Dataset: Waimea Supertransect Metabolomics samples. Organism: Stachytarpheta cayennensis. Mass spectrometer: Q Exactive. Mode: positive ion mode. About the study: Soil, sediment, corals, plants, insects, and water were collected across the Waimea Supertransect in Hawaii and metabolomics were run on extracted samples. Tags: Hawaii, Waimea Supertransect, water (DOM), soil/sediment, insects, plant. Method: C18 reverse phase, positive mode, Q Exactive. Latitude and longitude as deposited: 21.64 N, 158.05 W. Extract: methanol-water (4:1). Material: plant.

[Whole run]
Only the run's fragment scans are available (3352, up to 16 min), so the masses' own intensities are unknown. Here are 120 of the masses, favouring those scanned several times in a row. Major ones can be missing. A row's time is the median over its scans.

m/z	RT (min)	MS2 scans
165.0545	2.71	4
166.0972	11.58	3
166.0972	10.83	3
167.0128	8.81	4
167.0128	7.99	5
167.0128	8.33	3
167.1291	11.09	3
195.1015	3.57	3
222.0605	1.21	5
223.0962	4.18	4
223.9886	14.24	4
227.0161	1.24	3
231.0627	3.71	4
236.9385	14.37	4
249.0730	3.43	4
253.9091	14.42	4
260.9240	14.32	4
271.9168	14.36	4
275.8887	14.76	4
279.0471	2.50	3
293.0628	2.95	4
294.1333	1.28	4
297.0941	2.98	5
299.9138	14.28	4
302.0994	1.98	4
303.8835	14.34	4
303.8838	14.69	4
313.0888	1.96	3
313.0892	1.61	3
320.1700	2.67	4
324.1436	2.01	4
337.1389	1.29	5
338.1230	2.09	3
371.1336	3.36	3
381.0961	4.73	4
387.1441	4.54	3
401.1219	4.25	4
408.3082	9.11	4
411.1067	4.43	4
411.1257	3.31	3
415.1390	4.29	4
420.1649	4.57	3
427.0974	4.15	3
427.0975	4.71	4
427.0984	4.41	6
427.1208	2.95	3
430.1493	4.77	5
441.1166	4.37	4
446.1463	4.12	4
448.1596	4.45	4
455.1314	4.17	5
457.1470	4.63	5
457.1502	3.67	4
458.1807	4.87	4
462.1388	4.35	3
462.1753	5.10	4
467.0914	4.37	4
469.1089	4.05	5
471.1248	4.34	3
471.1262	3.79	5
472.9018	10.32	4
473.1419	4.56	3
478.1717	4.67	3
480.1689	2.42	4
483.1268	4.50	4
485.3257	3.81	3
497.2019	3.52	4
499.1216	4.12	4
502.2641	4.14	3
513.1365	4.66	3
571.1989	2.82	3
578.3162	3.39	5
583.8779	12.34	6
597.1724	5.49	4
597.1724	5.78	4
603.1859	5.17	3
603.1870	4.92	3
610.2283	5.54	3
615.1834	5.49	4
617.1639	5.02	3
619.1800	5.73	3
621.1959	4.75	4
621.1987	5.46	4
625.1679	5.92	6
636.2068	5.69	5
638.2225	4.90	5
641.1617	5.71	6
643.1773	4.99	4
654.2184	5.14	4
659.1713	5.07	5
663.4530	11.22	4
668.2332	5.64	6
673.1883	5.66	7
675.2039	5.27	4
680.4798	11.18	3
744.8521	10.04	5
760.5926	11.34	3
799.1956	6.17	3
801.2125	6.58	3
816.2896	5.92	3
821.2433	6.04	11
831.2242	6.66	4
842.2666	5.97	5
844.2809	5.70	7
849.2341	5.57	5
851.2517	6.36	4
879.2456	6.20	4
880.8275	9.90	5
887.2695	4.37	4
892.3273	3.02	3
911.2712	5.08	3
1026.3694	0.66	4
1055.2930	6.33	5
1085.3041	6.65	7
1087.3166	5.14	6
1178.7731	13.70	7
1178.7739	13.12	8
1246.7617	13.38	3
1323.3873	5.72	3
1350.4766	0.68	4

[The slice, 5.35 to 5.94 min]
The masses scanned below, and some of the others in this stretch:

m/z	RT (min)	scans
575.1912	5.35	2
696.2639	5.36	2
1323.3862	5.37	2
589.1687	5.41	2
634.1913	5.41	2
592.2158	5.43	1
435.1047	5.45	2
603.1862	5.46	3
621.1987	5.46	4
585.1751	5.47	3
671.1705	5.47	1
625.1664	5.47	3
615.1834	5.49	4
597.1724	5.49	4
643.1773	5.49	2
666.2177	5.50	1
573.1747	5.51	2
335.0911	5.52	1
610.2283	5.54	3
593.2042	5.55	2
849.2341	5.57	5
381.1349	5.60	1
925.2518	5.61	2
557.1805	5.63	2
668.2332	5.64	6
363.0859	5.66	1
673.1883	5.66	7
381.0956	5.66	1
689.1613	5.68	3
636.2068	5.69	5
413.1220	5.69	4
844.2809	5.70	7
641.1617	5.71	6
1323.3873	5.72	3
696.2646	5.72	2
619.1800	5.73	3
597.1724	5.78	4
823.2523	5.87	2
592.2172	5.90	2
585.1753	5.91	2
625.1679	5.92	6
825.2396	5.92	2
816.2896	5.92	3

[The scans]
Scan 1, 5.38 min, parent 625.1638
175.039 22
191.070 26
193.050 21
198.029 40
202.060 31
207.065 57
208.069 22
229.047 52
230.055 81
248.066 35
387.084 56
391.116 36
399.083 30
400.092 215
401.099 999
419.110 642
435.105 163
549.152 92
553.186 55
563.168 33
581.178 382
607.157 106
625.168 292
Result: Tentative formulas, best first: C28H30N2NaO13+, score 0.78. If right, neutral C28H30N2O13, [M+Na]+. Under C28H30N2NaO13+: assigned product ions: 607.157 C28H28N2NaO12+, 581.178 C27H30N2NaO11+, 549.152 C28H25N2O10+, 207.065 C11H11O4+. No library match.

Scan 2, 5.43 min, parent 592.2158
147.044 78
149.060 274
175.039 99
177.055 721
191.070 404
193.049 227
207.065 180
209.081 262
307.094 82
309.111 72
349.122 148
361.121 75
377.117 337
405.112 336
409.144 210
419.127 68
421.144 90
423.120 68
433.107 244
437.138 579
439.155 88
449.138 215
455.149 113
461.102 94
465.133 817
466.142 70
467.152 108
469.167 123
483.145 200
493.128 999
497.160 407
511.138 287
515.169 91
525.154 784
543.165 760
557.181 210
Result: C32H34NO10+; most likely C32H30O10 as [M+NH4]+. No structure assigned. Estimated probability 0.84.
Assigned peaks:
  557.181 C32H29O9+ loss of H2O + NH3
  543.165 C31H27O9+
  525.154 C31H25O8+
  515.169 C30H27O8+ loss of C2H7NO2
  511.138 C30H23O8+
  497.160 C30H25O7+
  493.128 C30H21O7+
  483.145 C29H23O7+
  465.133 C29H21O6+
  461.102 C29H17O6+
  455.149 C28H23O6+
  449.138 C29H21O5+
  439.155 C28H23O5+
  409.144 C27H21O4+
  209.081 C11H13O4+
  193.049 C10H9O4+
  191.070 C11H11O3+
  177.055 C10H9O3+
  175.039 C10H7O3+
  149.060 C9H9O2+
  147.044 C9H7O2+

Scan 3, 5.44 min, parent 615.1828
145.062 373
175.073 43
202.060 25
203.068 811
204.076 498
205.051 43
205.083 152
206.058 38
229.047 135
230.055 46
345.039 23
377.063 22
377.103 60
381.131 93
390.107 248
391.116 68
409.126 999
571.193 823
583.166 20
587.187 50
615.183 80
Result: C32H32NaO11+; most likely C32H32O11 as [M+Na]+. No structure assigned. Estimated probability 0.71.
Assigned peaks:
  615.183 precursor
  571.193 C31H32NaO9+ loss of CO2
  409.126 C21H22NaO7+
  391.116 C21H20NaO6+
  390.107 C21H19NaO6+•
  381.131 C20H22NaO6+
  377.103 C22H17O6+
  229.047 C11H10NaO4+
  205.083 C10H14NaO3+
  205.051 C11H9O4+
  204.076 C10H13NaO3+•
  203.068 C10H12NaO3+
  175.073 C9H12NaO2+
  145.062 C8H10NaO+

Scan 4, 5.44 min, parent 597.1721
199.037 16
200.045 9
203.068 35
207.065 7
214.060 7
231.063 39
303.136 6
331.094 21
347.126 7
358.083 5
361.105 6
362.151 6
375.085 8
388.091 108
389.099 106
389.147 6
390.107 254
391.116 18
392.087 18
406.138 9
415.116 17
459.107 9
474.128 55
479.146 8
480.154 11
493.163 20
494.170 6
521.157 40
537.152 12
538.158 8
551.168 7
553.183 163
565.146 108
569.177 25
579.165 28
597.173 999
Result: Elutes with scan 2, and the two masses fit one molecule, C32H30O10, as [M+NH4]+ there and [M+Na]+ here. So this ion is probably C32H30NaO10+.
Assigned peaks:
  597.173 precursor
  579.165 C32H28NaO9+ loss of H2O
  565.146 C31H26NaO9+ loss of CH4O
  553.183 C31H30NaO8+ loss of CO2
  537.152 C30H26NaO8+ loss of C2H4O2
  521.157 C30H26NaO7+ loss of C2H4O3
  493.163 C29H26NaO6+
  415.116 C23H20NaO6+
  391.116 C21H20NaO6+
  390.107 C21H19NaO6+•
  389.099 C21H18NaO6+
  388.091 C21H17NaO6+•
  331.094 C19H16NaO4+
  231.063 C11H12NaO4+
  203.068 C10H12NaO3+
  199.037 C10H8NaO3+

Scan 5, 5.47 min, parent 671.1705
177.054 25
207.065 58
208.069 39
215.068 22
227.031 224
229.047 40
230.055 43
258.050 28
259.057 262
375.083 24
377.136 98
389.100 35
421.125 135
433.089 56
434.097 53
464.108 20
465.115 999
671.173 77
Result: C34H32NaO13+; most likely C34H32O13 as [M+Na]+. No structure assigned. Estimated probability 0.72.
Assigned peaks:
  671.173 precursor
  465.115 C23H22NaO9+
  421.125 C22H22NaO7+
  377.136 C21H22NaO5+
  259.057 C12H12NaO5+
  227.031 C11H8NaO4+
  207.065 C11H11O4+

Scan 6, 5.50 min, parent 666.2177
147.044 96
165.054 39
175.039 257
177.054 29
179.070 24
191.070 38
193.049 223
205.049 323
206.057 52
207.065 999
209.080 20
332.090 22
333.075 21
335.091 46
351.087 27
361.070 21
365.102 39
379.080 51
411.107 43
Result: Elutes with scan 5, and the two masses fit one molecule, C34H32O13, as [M+Na]+ there and [M+NH4]+ here. That would make the ion C34H36NO13+.
Assigned peaks:
  411.107 C22H19O8+
  335.091 C20H15O5+
  207.065 C11H11O4+
  205.049 C11H9O4+
  193.049 C10H9O4+
  175.039 C10H7O3+
  147.044 C9H7O2+

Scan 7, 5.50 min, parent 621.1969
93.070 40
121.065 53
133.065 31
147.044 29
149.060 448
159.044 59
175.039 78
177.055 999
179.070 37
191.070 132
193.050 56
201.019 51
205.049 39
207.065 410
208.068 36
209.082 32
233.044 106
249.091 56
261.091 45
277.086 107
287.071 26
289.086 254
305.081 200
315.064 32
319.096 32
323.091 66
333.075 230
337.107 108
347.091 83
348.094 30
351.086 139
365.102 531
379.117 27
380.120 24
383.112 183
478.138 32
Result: C33H33O12+; most likely C33H32O12 as [M+H]+. No structure assigned. Another ion of the same compound would help confirm this. Estimated probability 0.75.
Assigned peaks:
  383.112 C21H19O7+
  365.102 C21H17O6+
  351.086 C20H15O6+
  347.091 C21H15O5+
  337.107 C20H17O5+
  333.075 C20H13O5+
  305.081 C19H13O4+
  289.086 C19H13O3+
  277.086 C18H13O3+
  249.091 C17H13O2+
  233.044 C12H9O5+
  207.065 C11H11O4+
  193.050 C10H9O4+
  191.070 C11H11O3+
  177.055 C10H9O3+
  175.039 C10H7O3+
  159.044 C10H7O2+
  149.060 C9H9O2+
  121.065 C8H9O+
  93.070 C7H9+

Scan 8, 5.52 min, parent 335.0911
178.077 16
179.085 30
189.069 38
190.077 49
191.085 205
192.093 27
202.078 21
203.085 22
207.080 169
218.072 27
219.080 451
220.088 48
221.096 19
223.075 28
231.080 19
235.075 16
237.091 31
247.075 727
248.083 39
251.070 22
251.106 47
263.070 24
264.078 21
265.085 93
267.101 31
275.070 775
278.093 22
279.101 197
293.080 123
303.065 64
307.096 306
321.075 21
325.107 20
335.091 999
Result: The ion is C20H15O5+. Estimated probability 1.00.
Assigned peaks:
  335.091 precursor
  303.065 C19H11O4+ loss of CH4O
  247.075 C17H11O2+ loss of C3H4O3
  237.091 C16H13O2+ loss of C4H2O3
  219.080 C16H11O+
  207.080 C15H11O+
  191.085 C15H11+
  189.069 C15H9+

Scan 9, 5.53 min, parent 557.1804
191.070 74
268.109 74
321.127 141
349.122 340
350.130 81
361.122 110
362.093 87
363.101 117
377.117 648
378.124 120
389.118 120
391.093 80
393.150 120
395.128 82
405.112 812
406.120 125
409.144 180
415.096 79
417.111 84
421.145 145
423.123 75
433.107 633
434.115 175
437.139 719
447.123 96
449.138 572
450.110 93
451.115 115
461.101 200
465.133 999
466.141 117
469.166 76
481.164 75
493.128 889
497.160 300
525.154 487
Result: C32H29O9+; most likely C32H28O9 as [M+H]+. No structure assigned. Estimated probability 0.78.
Assigned peaks:
  525.154 C31H25O8+ loss of CH4O
  497.160 C30H25O7+ loss of C2H4O2
  493.128 C30H21O7+
  481.164 C30H25O6+ loss of C2H4O3
  469.166 C29H25O6+ loss of C3H4O3
  466.141 C29H22O6+•
  465.133 C29H21O6+ loss of C3H8O3
  461.101 C29H17O6+
  449.138 C29H21O5+
  447.123 C29H19O5+
  437.139 C28H21O5+
  434.115 C28H18O5+•
  423.123 C27H19O5+
  421.145 C28H21O4+
  409.144 C27H21O4+
  406.120 C27H18O4+•
  405.112 C27H17O4+
  395.128 C26H19O4+
  393.150 C27H21O3+
  389.118 C27H17O3+
  377.117 C26H17O3+
  363.101 C25H15O3+
  361.122 C26H17O2+
  349.122 C25H17O2+
  321.127 C24H17O+
  191.070 C11H11O3+

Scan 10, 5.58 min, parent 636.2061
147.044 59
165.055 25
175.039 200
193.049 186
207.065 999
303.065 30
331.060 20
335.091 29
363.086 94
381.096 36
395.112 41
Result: C33H34NO12+; most likely C33H30O12 as [M+NH4]+. No structure assigned. Estimated probability 0.87.
Assigned peaks:
  395.112 C22H19O7+
  363.086 C21H15O6+
  207.065 C11H11O4+
  193.049 C10H9O4+
  175.039 C10H7O3+
  147.044 C9H7O2+

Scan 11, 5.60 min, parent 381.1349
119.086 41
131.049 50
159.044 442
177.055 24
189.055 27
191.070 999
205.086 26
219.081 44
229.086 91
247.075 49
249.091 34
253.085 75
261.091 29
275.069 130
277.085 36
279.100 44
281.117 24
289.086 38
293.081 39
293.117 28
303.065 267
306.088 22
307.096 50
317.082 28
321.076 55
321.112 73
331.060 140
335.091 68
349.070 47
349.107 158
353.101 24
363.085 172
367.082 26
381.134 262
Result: Tentative composition C22H21O6+. Estimated probability 0.73.
Assigned peaks:
  381.134 precursor
  349.107 C21H17O5+ loss of CH4O
  321.076 C19H13O5+ loss of C3H8O
  303.065 C19H11O4+
  253.085 C16H13O3+
  247.075 C17H11O2+
  229.086 C14H13O3+
  219.081 C16H11O+
  191.070 C11H11O3+
  159.044 C10H7O2+
  131.049 C9H7O+
  119.086 C9H11+

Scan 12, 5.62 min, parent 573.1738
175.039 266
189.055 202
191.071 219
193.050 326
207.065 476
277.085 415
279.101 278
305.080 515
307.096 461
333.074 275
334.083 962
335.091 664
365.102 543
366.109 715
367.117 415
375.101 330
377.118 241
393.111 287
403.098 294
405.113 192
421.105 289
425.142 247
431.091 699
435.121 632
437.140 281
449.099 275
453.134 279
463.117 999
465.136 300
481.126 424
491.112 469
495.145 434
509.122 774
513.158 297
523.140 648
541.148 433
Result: Tentative composition C32H29O10+. Another ion of the same compound would help confirm this. Estimated probability 0.62.
Assigned peaks:
  523.140 C31H23O8+
  495.145 C30H23O7+ loss of C2H6O3
  491.112 C30H19O7+
  465.136 C29H21O6+
  463.117 C29H19O6+
  453.134 C28H21O6+
  437.140 C28H21O5+
  405.113 C27H17O4+
  377.118 C26H17O3+
  375.101 C26H15O3+
  367.117 C21H19O6+
  366.109 C21H18O6+•
  365.102 C21H17O6+
  335.091 C20H15O5+
  334.083 C20H14O5+•
  277.085 C18H13O3+
  207.065 C11H11O4+
  193.050 C10H9O4+
  191.071 C11H11O3+
  189.055 C11H9O3+
  175.039 C10H7O3+

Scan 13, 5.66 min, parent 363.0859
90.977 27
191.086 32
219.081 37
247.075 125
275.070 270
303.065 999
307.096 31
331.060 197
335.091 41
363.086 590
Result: Tentative composition C21H15O6+. Estimated probability 0.81.
Assigned peaks:
  363.086 precursor
  335.091 C20H15O5+ loss of CO
  331.060 C20H11O5+ loss of CH4O
  303.065 C19H11O4+ loss of C2H4O2
  275.070 C18H11O3+ loss of C3H4O3
  247.075 C17H11O2+

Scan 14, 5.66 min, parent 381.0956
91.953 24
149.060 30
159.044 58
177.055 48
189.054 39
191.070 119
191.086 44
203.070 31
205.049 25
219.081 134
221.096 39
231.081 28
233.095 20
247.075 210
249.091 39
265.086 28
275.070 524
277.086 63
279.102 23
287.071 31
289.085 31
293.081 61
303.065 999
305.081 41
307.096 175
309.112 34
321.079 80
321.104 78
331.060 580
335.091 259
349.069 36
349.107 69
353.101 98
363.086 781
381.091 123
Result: Tentative composition C21H17O7+. Estimated probability 0.66.
Assigned peaks:
  363.086 C21H15O6+ loss of H2O
  335.091 C20H15O5+ loss of CH2O2
  331.060 C20H11O5+
  305.081 C19H13O4+ loss of C2H4O3
  303.065 C19H11O4+ loss of C2H6O3
  293.081 C18H13O4+ loss of C3H4O3
  277.086 C18H13O3+
  275.070 C18H11O3+
  247.075 C17H11O2+
  219.081 C16H11O+
  191.086 C15H11+
  191.070 C11H11O3+
  177.055 C10H9O3+
  159.044 C10H7O2+

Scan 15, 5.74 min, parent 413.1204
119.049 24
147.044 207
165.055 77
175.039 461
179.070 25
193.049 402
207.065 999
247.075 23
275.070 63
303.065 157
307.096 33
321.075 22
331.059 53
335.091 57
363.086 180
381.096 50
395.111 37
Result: Tentative composition C22H21O8+. Estimated probability 0.59.
Assigned peaks:
  363.086 C21H15O6+
  335.091 C20H15O5+ loss of C2H6O3
  303.065 C19H11O4+
  275.070 C18H11O3+
  207.065 C11H11O4+
  193.049 C10H9O4+
  175.039 C10H7O3+
  165.055 C9H9O3+
  147.044 C9H7O2+

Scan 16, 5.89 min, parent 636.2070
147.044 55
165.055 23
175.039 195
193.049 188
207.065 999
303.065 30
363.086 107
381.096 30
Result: C33H34NO12+; most likely C33H30O12 as [M+NH4]+. No structure assigned. Estimated probability 0.87.
Assigned peaks:
  363.086 C21H15O6+
  207.065 C11H11O4+
  193.049 C10H9O4+
  175.039 C10H7O3+
  147.044 C9H7O2+

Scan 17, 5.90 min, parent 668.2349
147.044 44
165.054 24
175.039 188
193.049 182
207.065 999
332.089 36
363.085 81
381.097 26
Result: Tentative composition C34H38NO13+. Estimated probability 0.70.
Assigned peaks:
  207.065 C11H11O4+
  193.049 C10H9O4+
  175.039 C10H7O3+
  147.044 C9H7O2+

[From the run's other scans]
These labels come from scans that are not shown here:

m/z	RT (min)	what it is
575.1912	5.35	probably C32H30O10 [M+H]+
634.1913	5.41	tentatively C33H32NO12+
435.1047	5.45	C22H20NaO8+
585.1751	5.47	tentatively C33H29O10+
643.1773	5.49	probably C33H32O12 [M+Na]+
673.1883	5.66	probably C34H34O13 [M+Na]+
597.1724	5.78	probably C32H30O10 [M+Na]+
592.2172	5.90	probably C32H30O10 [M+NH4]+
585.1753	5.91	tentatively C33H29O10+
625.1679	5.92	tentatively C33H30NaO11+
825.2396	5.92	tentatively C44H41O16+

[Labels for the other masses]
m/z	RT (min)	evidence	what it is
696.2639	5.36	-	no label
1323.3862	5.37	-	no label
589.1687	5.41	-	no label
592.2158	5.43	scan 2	probably C32H30O10 [M+NH4]+
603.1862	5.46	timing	probably [M+H-H2O]+ of the molecule that gives 621.1987 (C33H32O12)
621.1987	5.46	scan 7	probably C33H32O12 [M+H]+
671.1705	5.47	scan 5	probably C34H32O13 [M+Na]+
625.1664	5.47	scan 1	no label
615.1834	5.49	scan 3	probably C32H32O11 [M+Na]+
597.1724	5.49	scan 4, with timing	probably [M+Na]+ of the molecule that gives 592.2158 (C32H30O10)
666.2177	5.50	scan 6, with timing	probably [M+NH4]+ of the molecule that gives 671.1705 (C34H32O13)
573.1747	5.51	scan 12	tentatively C32H29O10+
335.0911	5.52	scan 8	C20H15O5+
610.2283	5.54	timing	probably [M+NH4]+ of the molecule that gives 615.1834 (C32H32O11)
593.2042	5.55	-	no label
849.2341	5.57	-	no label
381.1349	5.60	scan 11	tentatively C22H21O6+
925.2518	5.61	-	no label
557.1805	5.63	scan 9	probably C32H28O9 [M+H]+
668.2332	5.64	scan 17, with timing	probably [M+NH4]+ of the molecule that gives 673.1883 (C34H34O13)
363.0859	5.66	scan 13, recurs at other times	tentatively C21H15O6+ (perhaps background, or a peak's tail)
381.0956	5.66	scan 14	tentatively C21H17O7+
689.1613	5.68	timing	probably [M+K]+ of the molecule that gives 673.1883 (C34H34O13)
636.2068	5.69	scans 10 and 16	probably C33H30O12 [M+NH4]+
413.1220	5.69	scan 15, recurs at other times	tentatively C22H21O8+ (perhaps background, or a peak's tail)
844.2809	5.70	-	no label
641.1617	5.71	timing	probably [M+Na]+ of the molecule that gives 636.2068 (C33H30O12)
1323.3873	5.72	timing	probably [2M+Na]+ of the molecule that gives 673.1883 (C34H34O13)
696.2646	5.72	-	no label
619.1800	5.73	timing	probably [M+H]+ of the molecule that gives 636.2068 (C33H30O12)
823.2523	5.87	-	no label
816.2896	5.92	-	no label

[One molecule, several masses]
- At 5.43 min, 2 masses probably come from one molecule, C32H30O10: 592.2158 [M+NH4]+ and 597.1724 [M+Na]+.
- At 5.46 min, 2 masses probably come from one molecule, C33H32O12: 621.1987 [M+H]+ and 603.1862 [M+H-H2O]+.
- At 5.47 min, 2 masses probably come from one molecule, C34H32O13: 671.1705 [M+Na]+ and 666.2177 [M+NH4]+.
- At 5.49 min, 2 masses probably come from one molecule, C32H32O11: 615.1834 [M+Na]+ and 610.2283 [M+NH4]+.
- At 5.66 min, 4 masses probably come from one molecule, C34H34O13: 673.1883 [M+Na]+, 668.2332 [M+NH4]+, 689.1613 [M+K]+ and 1323.3873 [2M+Na]+.
- At 5.69 min, 3 masses probably come from one molecule, C33H30O12: 636.2068 [M+NH4]+, 619.1800 [M+H]+ and 641.1617 [M+Na]+.